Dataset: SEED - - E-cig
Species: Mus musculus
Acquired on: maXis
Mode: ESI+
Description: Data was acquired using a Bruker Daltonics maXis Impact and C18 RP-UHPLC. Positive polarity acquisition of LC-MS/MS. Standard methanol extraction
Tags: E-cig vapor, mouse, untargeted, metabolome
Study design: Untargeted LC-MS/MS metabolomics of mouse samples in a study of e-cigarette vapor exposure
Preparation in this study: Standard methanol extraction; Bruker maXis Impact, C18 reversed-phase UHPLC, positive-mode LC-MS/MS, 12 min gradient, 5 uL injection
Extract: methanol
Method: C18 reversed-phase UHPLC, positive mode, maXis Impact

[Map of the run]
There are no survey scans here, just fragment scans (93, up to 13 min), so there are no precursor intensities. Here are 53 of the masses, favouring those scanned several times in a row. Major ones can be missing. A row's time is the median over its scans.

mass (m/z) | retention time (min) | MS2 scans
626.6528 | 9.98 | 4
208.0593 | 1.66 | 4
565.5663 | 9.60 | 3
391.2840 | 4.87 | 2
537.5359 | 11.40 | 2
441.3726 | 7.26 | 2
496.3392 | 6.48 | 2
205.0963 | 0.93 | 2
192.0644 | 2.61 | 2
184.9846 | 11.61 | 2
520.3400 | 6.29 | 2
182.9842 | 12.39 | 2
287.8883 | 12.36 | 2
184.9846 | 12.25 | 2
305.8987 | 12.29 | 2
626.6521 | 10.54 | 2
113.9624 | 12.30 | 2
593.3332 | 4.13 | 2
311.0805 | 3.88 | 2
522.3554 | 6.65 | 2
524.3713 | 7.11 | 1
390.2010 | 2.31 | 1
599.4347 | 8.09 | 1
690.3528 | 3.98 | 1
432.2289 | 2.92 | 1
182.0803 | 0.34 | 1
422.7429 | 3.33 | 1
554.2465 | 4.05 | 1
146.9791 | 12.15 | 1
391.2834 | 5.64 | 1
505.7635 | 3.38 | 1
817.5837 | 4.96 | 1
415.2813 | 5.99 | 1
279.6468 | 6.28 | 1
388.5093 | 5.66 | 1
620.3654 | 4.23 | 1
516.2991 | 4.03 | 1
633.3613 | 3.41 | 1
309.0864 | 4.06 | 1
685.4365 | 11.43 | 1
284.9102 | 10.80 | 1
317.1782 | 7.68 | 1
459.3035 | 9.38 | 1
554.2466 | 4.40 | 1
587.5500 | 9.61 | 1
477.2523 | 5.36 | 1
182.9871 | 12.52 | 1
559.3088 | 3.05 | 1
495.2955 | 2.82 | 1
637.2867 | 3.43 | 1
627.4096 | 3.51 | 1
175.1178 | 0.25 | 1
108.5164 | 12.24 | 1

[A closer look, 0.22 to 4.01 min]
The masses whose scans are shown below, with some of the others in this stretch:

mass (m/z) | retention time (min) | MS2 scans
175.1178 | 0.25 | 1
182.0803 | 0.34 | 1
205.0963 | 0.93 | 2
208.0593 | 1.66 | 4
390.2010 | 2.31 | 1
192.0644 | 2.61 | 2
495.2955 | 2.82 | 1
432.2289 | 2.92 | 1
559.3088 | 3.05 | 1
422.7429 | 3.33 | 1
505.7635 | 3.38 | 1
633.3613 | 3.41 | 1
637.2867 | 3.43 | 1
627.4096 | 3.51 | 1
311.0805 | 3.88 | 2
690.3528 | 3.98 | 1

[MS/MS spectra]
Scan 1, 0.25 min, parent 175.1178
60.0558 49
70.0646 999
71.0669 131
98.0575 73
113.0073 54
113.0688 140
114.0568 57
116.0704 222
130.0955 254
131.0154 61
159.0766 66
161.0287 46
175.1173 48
[M+H]+ of C6H14N4O2, probably Arginine, NC(N)=NCCCC(N)C(=O)O. Confidence 0.84. Class: Carboxylic acids and derivatives.
Ranked candidates for C6H14N4O2 [M+H]+: Arginine, NC(N)=NCCCC(N)C(=O)O (0.84); something else (0.16)
Annotated peaks: 70.0646 C4H8N+; 116.0704 C5H10NO2+ from *CCCC(N)C(=O)O; 130.0955 C5H12N3O+; 175.1173 C6H15N4O2+ (precursor)

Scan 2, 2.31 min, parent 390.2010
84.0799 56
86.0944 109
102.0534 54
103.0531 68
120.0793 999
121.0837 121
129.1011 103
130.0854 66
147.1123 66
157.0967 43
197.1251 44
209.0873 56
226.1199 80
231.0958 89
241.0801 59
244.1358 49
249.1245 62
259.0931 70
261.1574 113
Mass differences fit C5H7NO3 to 261.1574. Low-mass fragments fit 120.0793 C8H10N+, 103.0531 C8H7+, 102.0534 C4H8NO2+, 84.0799 C5H10N+. Commonly read as 120.0793 (phenylalanine immonium), though other structures fit. Tentative formulas, best first: C20H28N3O5+ 0.28.

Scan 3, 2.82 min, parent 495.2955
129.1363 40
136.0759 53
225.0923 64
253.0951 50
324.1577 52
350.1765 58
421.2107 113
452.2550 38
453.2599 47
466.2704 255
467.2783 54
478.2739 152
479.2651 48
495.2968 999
The ion is C28H39N4O4+. A better scan would help confirm this.

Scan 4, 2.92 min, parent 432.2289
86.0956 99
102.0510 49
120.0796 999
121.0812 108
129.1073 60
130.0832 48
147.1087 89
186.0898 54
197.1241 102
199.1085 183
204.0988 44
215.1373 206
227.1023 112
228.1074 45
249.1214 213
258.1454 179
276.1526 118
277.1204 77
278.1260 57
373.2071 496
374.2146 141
Low-mass fragments fit 120.0796 C8H10N+, 86.0956 C5H12N+. Commonly read as 120.0796 (phenylalanine immonium), though other structures fit.

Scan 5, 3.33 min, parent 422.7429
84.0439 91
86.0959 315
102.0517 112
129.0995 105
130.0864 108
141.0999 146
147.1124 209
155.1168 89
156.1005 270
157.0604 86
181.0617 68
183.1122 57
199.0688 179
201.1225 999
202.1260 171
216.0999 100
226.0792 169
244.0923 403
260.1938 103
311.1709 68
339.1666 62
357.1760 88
Low-mass fragments fit 130.0864 C6H12NO2+, 86.0959 C5H12N+, 84.0439 C4H6NO+. Commonly read as 86.0959 (leucine or isoleucine immonium), though other structures fit.

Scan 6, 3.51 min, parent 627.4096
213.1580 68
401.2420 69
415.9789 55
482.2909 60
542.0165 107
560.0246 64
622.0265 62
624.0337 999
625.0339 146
Tentative composition C30H55N6O8+. A better scan would help confirm this. Some main peaks are unassigned, so the spectrum may be mixed.

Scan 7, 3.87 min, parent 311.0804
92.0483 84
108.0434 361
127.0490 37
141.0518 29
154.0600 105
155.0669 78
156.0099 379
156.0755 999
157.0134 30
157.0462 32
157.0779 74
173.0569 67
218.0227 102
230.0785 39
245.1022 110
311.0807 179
[M+H]+ of C12H14N4O4S, probably Sulfadimethoxine, COc1cc(NS(=O)(=O)c2ccc(N)cc2)nc(OC)n1. Confidence 0.79. Class: Benzene and substituted derivatives.
Ranked candidates for C12H14N4O4S [M+H]+: Sulfadimethoxine, COc1cc(NS(=O)(=O)c2ccc(N)cc2)nc(OC)n1 (0.79); sulphamoprine, COc1cc(OC)nc(NS(=O)(=O)c2ccc(N)cc2)n1 (0.09); Sulfadoxine, COc1ncnc(NS(=O)(=O)c2ccc(N)cc2)c1OC (0.05); something else (0.07)
Annotated peaks: 92.0483 C6H6N+ from *c1ccc(N)cc1; 108.0434 C6H6NO+; 154.0600 C6H8N3O2+ from *Nc1cc(OC)nc(OC)n1; 156.0099 C6H6NO2S+ from *S(=O)(=O)c1ccc(N)cc1; 156.0755 C6H10N3O2+ from *Nc1cc(OC)nc(OC)n1; 218.0227 C6H8N3O4S+ from *S(=O)(=O)Nc1cc(OC)nc(OC)n1; 245.1022 C12H13N4O2+; 311.0807 C12H15N4O4S+ (precursor)

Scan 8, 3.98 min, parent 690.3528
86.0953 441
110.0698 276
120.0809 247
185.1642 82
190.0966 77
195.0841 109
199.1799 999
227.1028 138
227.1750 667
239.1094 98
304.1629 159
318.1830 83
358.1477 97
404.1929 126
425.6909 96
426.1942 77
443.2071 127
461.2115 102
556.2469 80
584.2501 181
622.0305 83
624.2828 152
Low-mass fragments fit 120.0809 C8H10N+, 110.0698 C5H8N3+, 86.0953 C5H12N+. Commonly read as 120.0809 (phenylalanine immonium), 110.0698 (histidine immonium), 86.0953 (leucine or isoleucine immonium), though other structures fit.

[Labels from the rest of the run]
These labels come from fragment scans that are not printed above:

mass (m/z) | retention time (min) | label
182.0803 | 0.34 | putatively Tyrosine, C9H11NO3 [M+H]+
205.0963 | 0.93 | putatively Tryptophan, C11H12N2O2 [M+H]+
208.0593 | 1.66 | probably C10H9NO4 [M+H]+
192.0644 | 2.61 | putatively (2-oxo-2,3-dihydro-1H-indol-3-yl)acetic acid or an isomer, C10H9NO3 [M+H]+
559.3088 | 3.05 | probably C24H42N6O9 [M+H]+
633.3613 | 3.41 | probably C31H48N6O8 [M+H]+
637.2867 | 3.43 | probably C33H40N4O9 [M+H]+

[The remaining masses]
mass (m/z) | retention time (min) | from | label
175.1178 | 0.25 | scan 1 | likely Arginine, C6H14N4O2 [M+H]+
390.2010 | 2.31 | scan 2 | not assigned
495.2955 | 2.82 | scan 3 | probably C28H39N4O4+
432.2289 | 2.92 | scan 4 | not assigned
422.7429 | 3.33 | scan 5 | not assigned
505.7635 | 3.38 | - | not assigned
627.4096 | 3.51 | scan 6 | tentatively C30H55N6O8+ (the spectrum may be mixed)
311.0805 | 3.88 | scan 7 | likely Sulfadimethoxine, C12H14N4O4S [M+H]+, often an added standard
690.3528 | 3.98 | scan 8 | not assigned